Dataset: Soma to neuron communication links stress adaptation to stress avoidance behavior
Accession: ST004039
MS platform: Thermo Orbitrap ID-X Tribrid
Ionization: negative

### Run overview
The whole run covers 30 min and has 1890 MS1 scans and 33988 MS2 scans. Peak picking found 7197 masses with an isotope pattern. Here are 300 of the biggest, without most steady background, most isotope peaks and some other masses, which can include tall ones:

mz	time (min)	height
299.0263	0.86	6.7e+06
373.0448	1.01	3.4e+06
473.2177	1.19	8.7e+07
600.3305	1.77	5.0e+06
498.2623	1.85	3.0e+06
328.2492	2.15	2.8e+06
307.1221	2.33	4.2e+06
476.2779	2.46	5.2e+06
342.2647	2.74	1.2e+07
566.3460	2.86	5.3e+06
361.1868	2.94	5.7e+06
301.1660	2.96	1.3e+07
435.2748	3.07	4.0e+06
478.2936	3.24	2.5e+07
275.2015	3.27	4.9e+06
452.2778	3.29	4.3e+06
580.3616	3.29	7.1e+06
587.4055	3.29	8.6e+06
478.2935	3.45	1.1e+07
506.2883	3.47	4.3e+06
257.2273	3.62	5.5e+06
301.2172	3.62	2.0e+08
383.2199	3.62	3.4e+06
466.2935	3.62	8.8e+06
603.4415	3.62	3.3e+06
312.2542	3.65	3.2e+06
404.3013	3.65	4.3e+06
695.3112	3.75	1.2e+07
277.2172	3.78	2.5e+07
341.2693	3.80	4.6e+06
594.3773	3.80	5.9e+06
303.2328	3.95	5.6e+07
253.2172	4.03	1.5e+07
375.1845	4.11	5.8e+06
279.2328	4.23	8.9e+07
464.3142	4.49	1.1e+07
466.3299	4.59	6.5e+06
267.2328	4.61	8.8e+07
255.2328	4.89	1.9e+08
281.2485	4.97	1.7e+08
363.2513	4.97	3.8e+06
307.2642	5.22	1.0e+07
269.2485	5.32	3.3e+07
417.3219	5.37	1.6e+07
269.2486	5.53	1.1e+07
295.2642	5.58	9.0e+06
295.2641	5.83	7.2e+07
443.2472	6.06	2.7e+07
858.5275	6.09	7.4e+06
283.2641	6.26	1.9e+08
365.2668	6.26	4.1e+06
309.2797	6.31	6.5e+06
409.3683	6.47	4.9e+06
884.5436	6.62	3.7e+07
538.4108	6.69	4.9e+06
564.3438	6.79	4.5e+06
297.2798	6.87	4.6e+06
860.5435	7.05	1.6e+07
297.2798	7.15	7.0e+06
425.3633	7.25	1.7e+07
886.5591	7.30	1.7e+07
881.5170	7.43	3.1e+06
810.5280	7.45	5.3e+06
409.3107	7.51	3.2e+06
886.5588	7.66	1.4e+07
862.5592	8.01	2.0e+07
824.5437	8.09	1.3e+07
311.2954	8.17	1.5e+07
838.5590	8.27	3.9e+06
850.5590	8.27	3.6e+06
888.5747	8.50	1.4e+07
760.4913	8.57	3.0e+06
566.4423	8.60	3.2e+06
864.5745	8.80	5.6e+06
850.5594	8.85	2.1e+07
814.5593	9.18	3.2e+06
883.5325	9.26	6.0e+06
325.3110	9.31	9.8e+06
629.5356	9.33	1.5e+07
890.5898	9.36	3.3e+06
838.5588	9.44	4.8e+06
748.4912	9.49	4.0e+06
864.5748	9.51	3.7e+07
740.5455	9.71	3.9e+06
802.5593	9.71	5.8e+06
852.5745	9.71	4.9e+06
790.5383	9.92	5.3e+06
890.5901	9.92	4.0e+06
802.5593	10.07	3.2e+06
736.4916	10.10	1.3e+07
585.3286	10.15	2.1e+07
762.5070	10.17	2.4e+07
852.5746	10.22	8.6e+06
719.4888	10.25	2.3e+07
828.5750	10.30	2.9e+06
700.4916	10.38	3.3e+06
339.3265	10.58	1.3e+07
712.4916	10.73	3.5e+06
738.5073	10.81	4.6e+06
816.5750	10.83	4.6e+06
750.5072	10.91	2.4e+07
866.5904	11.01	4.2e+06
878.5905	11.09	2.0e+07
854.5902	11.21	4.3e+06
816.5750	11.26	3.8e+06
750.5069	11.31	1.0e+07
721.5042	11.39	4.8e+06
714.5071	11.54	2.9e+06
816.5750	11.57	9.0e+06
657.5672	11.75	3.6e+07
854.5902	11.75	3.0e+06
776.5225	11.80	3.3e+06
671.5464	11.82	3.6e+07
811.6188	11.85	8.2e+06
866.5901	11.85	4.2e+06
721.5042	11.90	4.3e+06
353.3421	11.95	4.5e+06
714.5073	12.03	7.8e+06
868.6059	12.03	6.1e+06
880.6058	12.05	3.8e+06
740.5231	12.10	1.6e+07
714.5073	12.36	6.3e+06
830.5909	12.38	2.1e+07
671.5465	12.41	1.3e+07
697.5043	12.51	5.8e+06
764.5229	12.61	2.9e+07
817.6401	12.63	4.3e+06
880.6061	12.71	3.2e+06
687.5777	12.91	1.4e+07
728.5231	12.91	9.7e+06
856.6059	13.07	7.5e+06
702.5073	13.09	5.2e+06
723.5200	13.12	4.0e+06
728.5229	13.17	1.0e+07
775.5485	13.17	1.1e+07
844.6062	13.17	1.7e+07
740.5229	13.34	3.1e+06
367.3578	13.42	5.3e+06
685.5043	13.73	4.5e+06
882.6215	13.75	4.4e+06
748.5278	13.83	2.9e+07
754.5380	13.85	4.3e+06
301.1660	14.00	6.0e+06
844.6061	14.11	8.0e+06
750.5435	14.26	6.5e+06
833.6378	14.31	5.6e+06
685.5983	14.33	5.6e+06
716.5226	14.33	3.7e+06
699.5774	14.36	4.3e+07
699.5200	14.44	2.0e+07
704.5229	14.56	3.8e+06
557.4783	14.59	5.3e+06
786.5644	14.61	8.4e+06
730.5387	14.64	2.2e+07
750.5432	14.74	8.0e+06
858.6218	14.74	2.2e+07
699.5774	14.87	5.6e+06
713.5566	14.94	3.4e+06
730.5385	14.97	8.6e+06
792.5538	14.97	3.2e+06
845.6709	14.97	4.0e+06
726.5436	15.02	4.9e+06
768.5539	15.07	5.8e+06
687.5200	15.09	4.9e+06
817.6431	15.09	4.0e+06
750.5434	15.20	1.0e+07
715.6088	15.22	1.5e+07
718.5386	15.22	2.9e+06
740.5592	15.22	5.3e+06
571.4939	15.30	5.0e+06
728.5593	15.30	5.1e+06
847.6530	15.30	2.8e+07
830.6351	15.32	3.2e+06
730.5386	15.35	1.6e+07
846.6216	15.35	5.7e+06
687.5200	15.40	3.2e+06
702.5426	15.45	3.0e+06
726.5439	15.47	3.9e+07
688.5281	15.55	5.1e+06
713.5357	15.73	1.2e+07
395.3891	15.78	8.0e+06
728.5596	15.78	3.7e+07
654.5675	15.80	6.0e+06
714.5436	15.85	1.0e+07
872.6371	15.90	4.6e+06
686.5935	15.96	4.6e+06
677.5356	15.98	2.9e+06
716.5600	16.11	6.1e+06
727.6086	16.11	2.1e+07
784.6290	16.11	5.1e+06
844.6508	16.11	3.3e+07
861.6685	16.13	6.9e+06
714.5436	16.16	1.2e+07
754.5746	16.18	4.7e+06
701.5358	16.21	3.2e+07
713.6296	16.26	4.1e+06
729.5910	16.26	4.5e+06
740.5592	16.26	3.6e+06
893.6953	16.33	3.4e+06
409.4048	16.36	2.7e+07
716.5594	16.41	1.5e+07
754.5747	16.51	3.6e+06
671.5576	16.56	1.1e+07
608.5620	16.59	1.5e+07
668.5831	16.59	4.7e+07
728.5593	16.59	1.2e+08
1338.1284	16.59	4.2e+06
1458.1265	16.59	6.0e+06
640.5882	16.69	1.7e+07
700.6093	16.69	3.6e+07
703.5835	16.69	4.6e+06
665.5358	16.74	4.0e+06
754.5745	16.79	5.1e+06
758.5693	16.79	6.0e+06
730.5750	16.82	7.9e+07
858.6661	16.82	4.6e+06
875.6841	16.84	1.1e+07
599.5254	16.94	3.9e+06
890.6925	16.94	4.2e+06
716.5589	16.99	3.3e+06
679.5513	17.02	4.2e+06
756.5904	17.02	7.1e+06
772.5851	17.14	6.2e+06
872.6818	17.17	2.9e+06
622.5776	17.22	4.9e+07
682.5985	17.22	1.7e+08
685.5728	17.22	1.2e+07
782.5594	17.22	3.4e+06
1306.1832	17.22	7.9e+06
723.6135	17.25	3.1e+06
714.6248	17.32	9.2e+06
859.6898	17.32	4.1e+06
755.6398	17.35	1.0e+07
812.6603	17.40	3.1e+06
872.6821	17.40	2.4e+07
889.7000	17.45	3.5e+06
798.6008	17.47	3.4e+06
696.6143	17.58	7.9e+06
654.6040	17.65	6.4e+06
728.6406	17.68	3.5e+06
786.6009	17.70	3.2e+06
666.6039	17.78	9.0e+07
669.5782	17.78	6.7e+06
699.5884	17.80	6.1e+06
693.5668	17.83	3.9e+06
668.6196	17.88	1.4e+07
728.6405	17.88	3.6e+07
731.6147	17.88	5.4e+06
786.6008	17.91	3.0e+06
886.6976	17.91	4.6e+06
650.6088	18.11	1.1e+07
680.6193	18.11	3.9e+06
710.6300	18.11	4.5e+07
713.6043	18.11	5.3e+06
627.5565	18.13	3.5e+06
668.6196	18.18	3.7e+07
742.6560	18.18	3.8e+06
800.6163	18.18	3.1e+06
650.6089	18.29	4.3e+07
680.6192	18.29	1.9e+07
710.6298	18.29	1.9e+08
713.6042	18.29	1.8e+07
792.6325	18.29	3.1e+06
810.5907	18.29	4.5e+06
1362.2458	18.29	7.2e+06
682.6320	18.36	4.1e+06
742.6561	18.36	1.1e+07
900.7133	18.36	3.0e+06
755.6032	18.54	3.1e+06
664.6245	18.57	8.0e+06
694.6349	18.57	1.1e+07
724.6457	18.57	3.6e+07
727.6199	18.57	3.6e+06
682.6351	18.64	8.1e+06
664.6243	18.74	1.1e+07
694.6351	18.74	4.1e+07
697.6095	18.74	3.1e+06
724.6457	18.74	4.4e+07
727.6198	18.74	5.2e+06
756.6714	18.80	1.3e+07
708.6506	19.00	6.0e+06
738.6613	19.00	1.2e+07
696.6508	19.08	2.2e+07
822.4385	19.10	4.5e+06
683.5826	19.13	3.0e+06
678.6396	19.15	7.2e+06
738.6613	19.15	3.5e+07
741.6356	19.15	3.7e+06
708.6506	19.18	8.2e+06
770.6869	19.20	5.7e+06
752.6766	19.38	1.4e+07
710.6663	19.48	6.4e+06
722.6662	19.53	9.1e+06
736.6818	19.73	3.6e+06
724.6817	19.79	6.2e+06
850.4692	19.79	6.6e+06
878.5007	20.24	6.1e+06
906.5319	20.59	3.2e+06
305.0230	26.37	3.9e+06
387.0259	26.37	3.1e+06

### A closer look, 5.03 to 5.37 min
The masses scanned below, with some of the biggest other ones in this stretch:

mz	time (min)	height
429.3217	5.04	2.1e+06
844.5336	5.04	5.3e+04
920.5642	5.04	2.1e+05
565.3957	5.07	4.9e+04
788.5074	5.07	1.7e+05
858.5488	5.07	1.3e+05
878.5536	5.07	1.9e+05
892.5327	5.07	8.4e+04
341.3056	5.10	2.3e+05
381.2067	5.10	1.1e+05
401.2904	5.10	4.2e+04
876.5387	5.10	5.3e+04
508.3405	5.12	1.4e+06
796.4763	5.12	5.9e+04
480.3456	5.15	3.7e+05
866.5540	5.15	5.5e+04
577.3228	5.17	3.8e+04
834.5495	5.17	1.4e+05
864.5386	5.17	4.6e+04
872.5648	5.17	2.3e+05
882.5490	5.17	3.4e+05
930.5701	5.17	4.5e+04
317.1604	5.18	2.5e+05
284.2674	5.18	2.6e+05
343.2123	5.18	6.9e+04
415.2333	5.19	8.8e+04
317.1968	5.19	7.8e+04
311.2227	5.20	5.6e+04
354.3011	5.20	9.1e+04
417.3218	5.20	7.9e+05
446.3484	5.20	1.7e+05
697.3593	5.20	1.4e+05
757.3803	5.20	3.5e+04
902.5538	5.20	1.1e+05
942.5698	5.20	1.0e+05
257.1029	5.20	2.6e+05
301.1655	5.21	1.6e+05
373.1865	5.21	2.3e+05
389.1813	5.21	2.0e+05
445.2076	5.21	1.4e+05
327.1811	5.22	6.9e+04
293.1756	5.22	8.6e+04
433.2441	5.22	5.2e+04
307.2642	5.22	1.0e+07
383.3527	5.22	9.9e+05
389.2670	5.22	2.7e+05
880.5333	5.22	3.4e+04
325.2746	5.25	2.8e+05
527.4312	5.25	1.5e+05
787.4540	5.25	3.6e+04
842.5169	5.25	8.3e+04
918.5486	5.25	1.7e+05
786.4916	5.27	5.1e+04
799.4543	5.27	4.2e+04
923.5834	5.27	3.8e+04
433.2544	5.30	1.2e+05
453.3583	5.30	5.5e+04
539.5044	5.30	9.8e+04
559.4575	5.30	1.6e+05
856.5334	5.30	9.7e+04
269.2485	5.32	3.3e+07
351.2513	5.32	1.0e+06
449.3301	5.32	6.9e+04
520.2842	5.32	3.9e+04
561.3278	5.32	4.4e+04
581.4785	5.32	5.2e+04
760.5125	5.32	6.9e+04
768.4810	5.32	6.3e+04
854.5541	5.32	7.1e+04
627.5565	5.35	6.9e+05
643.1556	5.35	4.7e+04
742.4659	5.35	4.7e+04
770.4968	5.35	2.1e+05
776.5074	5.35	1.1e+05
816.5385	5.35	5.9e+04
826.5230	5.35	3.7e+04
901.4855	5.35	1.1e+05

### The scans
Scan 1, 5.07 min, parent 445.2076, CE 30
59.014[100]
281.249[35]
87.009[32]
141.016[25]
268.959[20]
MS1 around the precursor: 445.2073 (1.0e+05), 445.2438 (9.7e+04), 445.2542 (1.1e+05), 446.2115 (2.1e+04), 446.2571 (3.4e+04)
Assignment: Tentative composition C21H33O10-. Another ion of the same compound would help confirm this. Estimated probability 0.89. The spectrum may be mixed.
Fragment ions:
  59.014: C2H3O2-
  87.009: C3H3O3-

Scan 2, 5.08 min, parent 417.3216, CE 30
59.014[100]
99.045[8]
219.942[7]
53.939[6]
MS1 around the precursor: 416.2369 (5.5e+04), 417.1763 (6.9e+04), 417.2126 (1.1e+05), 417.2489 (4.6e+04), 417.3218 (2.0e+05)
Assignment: Ion formula C23H45O6-; adduct and structure open. Estimated probability 0.98.
Fragment ions:
  59.014: C2H3O2-
  99.045: C5H7O2-

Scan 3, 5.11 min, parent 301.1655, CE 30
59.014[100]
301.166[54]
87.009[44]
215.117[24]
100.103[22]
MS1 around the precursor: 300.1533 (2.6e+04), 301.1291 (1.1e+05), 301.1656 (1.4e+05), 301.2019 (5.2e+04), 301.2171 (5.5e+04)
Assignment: Ion formula C15H25O6-; adduct and structure open. Estimated probability 0.96.
Fragment ions:
  59.014: C2H3O2-
  87.009: C3H3O3-
  301.166: C15H25O6- precursor

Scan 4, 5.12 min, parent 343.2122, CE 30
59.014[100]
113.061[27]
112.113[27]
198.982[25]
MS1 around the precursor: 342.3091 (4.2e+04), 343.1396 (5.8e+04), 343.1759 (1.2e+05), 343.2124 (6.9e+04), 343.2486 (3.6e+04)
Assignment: Ion formula C18H31O6-; adduct and structure open. Estimated probability 0.95.
Fragment ions:
  59.014: C2H3O2-
  113.061: C6H9O2-

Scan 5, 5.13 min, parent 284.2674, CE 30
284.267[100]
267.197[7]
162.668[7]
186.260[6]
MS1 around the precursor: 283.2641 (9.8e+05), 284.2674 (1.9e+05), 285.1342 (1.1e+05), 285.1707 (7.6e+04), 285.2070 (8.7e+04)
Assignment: Tentative composition C18H35O2-. What was isolated is the M+1 isotope of that ion.

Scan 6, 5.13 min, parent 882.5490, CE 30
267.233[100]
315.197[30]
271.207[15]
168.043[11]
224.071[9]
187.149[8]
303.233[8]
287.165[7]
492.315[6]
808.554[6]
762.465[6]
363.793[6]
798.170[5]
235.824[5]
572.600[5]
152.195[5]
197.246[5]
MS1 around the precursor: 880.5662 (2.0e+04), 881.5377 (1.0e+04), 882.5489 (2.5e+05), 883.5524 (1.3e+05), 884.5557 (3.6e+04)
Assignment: Tentatively CCCCCCC=CCCCCCCCCCC(=O)OCC(COP(=O)([O-])OCC[N+](C)(C)C)OC(=O)CCCC=CCC1C=CC(=O)C1C=CC(O)CCCCC or a related isomer (C46H80NO10P, [M+HCOO]-). Estimated probability 0.51.
Fragment ions:
  168.043: C4H11NO4P-
  187.149: C14H19-
  224.071: C14H10NO2-
  267.233: C17H31O2-
  271.207: C19H27O-
  287.165: C18H23O3-
  303.233: C20H31O2-
  315.197: C20H27O3-

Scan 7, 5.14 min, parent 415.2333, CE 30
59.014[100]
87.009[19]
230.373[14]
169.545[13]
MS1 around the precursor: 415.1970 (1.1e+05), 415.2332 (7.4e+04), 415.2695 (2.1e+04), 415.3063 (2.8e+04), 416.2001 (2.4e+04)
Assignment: Ion formula C21H35O8-; adduct and structure open. Estimated probability 0.97. The spectrum may be mixed.
Fragment ions:
  59.014: C2H3O2-
  87.009: C3H3O3-

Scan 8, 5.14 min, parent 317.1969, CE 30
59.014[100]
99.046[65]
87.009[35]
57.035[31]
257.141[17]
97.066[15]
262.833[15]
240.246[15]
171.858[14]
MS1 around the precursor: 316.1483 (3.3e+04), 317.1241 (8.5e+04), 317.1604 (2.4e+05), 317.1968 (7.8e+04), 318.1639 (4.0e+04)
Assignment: Ion formula C16H29O6-; adduct and structure open. Estimated probability 0.98.
Fragment ions:
  57.035: C3H5O-
  59.014: C2H3O2-
  87.009: C3H3O3-
  97.066: C6H9O-
  99.046: C5H7O2-

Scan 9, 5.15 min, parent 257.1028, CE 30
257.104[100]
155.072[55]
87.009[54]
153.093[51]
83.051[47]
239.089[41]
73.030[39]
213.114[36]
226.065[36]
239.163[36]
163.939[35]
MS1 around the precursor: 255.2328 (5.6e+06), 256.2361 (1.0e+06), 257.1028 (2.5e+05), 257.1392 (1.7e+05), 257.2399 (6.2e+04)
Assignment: Ion formula C12H17O6-; adduct and structure open. Estimated probability 0.98.
Fragment ions:
  73.030: C3H5O2-
  83.051: C5H7O-
  87.009: C3H3O3-
  153.093: C9H13O2-
  155.072: C8H11O3-
  257.104: C12H17O6- precursor

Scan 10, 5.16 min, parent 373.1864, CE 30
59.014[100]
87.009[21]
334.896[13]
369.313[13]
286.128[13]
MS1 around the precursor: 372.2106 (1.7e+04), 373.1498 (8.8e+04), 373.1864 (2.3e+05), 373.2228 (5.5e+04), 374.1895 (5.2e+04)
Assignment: Ion formula C18H29O8-; adduct and structure open. Estimated probability 0.92.
Fragment ions:
  59.014: C2H3O2-
  87.009: C3H3O3-

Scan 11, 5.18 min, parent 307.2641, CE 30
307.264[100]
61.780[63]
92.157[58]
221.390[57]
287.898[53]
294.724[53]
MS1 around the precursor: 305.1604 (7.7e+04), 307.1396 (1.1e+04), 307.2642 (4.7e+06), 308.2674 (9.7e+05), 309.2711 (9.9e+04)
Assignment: Tentative composition C20H35O2-. Another ion of the same compound would help confirm this. Some main peaks are unassigned, so the spectrum may be mixed.

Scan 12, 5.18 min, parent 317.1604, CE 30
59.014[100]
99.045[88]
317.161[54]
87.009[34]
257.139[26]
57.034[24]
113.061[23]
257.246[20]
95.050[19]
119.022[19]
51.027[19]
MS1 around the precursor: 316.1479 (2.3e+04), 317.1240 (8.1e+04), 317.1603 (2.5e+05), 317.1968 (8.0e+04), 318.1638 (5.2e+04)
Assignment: Ion formula C15H25O7-; adduct and structure open. Estimated probability 0.92.
Fragment ions:
  57.034: C3H5O-
  59.014: C2H3O2-
  87.009: C3H3O3-
  95.050: C6H7O-
  99.045: C5H7O2-
  113.061: C6H9O2-
  257.139: C13H21O5- loss of C2H4O2
  317.161: C15H25O7- precursor

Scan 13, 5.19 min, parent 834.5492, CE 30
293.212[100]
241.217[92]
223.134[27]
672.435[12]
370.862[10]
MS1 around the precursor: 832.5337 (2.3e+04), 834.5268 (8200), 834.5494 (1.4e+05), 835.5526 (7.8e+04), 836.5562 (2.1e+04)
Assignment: Tentative composition C43H81NO12P-. Estimated probability 0.71.
Fragment ions:
  223.134: C13H19O3-
  241.217: C15H29O2-
  293.212: C18H29O3-
  672.435: C36H65O9P-•

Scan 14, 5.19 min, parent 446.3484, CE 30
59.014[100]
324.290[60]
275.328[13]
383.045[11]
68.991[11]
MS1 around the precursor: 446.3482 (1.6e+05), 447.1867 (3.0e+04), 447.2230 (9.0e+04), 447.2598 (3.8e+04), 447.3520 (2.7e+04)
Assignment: Tentative composition C24H48NO6-. Estimated probability 0.84.
Fragment ions:
  59.014: C2H3O2-

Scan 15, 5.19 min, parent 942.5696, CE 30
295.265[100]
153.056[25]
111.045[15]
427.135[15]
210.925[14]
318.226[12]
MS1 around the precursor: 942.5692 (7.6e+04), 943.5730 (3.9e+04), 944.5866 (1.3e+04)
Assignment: Tentative composition C49H85NO14P-. Another ion of the same compound would help confirm this. Estimated probability 0.61.
Fragment ions:
  111.045: C6H7O2-
  153.056: C8H9O3-
  295.265: C19H35O2-

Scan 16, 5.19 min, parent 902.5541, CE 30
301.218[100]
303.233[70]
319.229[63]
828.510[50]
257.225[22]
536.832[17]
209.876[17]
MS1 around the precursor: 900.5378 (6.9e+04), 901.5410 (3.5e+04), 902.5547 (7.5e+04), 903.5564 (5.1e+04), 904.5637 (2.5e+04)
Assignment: Likely the lipid PC 40:9;O (C48H78NO9P, [M+CH3COO]-). Estimated probability 0.88.
Fragment ions:
  301.218: C20H29O2-
  303.233: C20H31O2-

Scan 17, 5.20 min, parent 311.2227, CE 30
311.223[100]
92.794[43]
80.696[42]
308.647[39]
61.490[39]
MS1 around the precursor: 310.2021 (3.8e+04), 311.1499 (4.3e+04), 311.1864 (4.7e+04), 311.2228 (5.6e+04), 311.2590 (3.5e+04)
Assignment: Tentative composition C18H31O4-. A better scan would help confirm this. The spectrum may be mixed.

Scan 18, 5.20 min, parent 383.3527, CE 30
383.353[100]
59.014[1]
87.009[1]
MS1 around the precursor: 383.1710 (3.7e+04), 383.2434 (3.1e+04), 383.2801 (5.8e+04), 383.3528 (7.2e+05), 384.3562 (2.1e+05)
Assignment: Tentative composition C24H47O3-. A better scan would help confirm this. Estimated probability 0.72.
Fragment ions:
  59.014: C2H3O2-
  87.009: C3H3O3-
  383.353: C24H47O3- precursor

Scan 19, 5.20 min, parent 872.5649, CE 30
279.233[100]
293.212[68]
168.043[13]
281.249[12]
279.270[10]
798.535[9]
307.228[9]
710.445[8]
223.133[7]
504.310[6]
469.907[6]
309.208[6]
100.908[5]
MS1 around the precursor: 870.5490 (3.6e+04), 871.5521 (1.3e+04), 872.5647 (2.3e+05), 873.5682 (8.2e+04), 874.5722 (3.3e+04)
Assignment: Tentative composition C46H83NO12P-. Estimated probability 0.63.
Fragment ions:
  168.043: C4H11NO4P-
  279.233: C18H31O2-
  279.270: C19H35O-
  281.249: C18H33O2-
  293.212: C18H29O3-
  307.228: C19H31O3-
  309.208: C18H29O4-
  504.310: C25H47NO7P-

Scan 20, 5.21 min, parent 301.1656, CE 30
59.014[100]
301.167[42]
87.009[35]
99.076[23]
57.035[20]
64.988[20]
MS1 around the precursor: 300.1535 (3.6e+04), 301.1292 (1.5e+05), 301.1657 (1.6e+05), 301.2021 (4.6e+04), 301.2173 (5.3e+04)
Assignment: Ion formula C15H25O6-; adduct and structure open. Estimated probability 0.99.
Fragment ions:
  57.035: C3H5O-
  59.014: C2H3O2-
  87.009: C3H3O3-
  301.167: C15H25O6- precursor

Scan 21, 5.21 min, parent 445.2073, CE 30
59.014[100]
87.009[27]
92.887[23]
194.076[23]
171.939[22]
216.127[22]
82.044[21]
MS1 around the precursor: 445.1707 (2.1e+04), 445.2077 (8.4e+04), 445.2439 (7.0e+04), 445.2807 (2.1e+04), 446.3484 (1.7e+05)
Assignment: Ion formula C21H33O10-; adduct and structure open. Another ion of the same compound would help confirm this. Estimated probability 0.93.
Fragment ions:
  59.014: C2H3O2-
  87.009: C3H3O3-

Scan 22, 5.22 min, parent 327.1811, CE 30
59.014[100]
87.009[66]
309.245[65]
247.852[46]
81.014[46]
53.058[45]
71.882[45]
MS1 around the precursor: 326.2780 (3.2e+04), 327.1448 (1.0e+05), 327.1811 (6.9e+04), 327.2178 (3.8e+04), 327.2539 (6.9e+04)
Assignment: Ion formula C17H27O6-; adduct and structure open. A better scan would help confirm this. The spectrum may be mixed.

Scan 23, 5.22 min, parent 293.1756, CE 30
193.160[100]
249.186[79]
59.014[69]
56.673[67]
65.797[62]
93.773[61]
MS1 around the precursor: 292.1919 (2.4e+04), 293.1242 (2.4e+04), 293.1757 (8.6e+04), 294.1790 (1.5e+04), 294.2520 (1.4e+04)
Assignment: Ion formula C17H25O4-; adduct and structure open. Estimated probability 0.97.
Fragment ions:
  59.014: C2H3O2-
  193.160: C13H21O-
  249.186: C16H25O2- loss of CO2

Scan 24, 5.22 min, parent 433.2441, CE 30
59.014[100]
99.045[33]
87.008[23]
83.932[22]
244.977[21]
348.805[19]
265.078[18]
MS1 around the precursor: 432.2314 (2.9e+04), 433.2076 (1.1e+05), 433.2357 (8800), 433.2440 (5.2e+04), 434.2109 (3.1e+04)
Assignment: Tentative composition C21H37O9-. Estimated probability 0.62. The spectrum may be mixed.
Fragment ions:
  59.014: C2H3O2-
  87.008: C3H3O3-
  99.045: C5H7O2-

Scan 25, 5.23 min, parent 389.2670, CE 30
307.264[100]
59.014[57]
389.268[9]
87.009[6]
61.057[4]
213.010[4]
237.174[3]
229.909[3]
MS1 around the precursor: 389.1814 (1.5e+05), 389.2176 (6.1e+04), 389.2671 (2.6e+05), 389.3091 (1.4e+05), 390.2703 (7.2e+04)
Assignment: Tentative composition C24H37O4-. Estimated probability 0.73. The spectrum may be mixed.
Fragment ions:
  59.014: C2H3O2-
  87.009: C3H3O3-
  307.264: C20H35O2- loss of C4H2O2
  389.268: C24H37O4- precursor

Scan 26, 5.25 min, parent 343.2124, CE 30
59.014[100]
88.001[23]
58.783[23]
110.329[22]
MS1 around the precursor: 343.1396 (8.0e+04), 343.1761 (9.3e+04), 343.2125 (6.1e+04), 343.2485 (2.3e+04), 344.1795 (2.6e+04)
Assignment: Ion formula C18H31O6-; adduct and structure open. A better scan would help confirm this. Estimated probability 0.96. The spectrum may be mixed.
Fragment ions:
  59.014: C2H3O2-

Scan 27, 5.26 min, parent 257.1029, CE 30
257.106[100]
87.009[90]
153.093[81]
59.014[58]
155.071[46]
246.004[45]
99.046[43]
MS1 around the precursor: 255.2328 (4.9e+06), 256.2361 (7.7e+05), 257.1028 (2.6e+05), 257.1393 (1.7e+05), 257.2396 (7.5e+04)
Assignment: Ion formula C12H17O6-; adduct and structure open. Estimated probability 0.98.
Fragment ions:
  59.014: C2H3O2-
  87.009: C3H3O3-
  99.046: C5H7O2-
  155.071: C8H11O3-
  257.106: C12H17O6- precursor

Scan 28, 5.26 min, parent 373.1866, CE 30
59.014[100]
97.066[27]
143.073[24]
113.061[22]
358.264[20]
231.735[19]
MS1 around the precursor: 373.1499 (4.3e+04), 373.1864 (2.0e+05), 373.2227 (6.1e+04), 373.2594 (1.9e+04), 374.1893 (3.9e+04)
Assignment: Ion formula C18H29O8-; adduct and structure open. Estimated probability 0.98.
Fragment ions:
  59.014: C2H3O2-
  97.066: C6H9O-
  113.061: C6H9O2-

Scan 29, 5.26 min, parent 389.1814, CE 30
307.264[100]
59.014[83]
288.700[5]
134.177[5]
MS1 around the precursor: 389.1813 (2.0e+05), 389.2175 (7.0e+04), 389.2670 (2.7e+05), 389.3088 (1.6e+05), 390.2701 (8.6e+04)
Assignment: Ion formula C18H29O9-; adduct and structure open. A better scan would help confirm this. Some main peaks are unassigned, so the spectrum may be mixed. The spectrum may be mixed.

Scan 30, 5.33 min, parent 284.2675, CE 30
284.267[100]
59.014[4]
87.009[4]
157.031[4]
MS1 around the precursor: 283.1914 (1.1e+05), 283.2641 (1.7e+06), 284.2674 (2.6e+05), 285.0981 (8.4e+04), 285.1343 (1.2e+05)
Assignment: Tentative composition C18H35O2-. What was isolated is the M+1 isotope of that ion.

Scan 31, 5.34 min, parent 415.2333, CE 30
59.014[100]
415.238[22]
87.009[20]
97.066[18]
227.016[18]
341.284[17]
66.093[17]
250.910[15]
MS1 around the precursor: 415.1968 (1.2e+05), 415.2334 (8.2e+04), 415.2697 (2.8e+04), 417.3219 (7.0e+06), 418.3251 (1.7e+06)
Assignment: Ion formula C21H35O8-; adduct and structure open. Estimated probability 0.98.
Fragment ions:
  59.014: C2H3O2-
  87.009: C3H3O3-
  97.066: C6H9O-
  415.238: C21H35O8- precursor

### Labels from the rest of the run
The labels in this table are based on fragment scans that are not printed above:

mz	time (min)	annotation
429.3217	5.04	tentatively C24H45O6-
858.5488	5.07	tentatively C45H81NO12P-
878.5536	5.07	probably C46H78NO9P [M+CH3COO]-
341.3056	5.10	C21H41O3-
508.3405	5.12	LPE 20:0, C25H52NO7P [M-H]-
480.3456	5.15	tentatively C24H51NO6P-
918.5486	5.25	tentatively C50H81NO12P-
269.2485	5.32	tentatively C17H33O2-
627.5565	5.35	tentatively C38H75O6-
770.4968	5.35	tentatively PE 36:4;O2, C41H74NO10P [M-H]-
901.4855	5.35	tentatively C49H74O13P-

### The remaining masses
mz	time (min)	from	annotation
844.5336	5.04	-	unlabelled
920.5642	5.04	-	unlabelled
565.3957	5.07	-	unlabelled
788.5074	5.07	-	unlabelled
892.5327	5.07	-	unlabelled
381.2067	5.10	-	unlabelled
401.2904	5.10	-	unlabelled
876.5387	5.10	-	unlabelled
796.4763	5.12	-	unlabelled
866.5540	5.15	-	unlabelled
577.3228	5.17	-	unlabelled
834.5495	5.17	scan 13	tentatively C43H81NO12P-
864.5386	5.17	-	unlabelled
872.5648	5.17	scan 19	tentatively C46H83NO12P-
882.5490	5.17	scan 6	tentatively CCCCCCC=CCCCCCCCCCC(=O)OCC(COP(=O)([O-])OCC[N+](C)(C)C)OC(=O)CCCC=CCC1C=CC(=O)C1C=CC(O)CCCCC or an isomer, C46H80NO10P [M+HCOO]-
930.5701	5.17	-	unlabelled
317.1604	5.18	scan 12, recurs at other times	C15H25O7- (perhaps background, or a peak's tail)
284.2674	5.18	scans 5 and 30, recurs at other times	perhaps an isotope peak of C18H35O2- (perhaps background, or a peak's tail)
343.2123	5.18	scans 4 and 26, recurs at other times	C18H31O6- (perhaps background, or a peak's tail)
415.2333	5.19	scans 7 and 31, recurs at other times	C21H35O8- (the spectrum may be mixed) (perhaps background, or a peak's tail)
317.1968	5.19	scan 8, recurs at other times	C16H29O6- (perhaps background, or a peak's tail)
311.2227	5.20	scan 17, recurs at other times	tentatively C18H31O4- (the spectrum may be mixed) (perhaps background, or a peak's tail)
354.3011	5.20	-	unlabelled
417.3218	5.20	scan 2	C23H45O6-
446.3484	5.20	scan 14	tentatively C24H48NO6-
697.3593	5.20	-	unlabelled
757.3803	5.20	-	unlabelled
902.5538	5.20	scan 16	likely PC 40:9;O, C48H78NO9P [M+CH3COO]-
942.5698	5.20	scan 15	tentatively C49H85NO14P-
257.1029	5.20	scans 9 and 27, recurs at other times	C12H17O6- (perhaps background, or a peak's tail)
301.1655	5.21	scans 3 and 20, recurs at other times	C15H25O6- (perhaps background, or a peak's tail)
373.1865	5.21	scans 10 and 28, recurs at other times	C18H29O8- (perhaps background, or a peak's tail)
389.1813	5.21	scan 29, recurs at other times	probably C18H29O9- (the spectrum may be mixed) (perhaps background, or a peak's tail)
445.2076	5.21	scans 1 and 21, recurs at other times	tentatively C21H33O10- (the spectrum may be mixed) (perhaps background, or a peak's tail)
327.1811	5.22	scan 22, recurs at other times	probably C17H27O6- (the spectrum may be mixed) (perhaps background, or a peak's tail)
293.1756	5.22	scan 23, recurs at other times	C17H25O4- (perhaps background, or a peak's tail)
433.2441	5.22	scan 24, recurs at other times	tentatively C21H37O9- (the spectrum may be mixed) (perhaps background, or a peak's tail)
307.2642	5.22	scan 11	tentatively C20H35O2- (the spectrum may be mixed)
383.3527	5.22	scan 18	tentatively C24H47O3-
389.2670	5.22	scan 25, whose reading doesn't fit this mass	unlabelled
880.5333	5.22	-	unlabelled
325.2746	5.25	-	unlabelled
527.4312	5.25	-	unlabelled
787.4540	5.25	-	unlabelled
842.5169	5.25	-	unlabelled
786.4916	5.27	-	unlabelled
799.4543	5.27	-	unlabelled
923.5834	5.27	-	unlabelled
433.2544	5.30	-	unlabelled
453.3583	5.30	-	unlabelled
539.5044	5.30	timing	probably [2M-H]- of the molecule that gives 269.2485 (tentatively C17H34O2)
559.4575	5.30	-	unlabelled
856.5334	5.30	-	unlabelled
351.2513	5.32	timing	probably [M-H+CH3COONa]- of the molecule that gives 269.2485 (tentatively C17H34O2)
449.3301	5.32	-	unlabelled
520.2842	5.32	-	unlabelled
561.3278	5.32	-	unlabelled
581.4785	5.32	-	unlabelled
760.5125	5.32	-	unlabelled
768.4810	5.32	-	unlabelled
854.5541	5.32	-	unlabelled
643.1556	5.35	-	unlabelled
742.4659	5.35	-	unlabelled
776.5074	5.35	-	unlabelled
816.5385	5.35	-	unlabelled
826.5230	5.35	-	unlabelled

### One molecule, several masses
- At 5.32 min, 3 masses probably come from one molecule, C17H34O2: 269.2485 [M-H]-, 351.2513 [M-H+CH3COONa]- and 539.5044 [2M-H]-.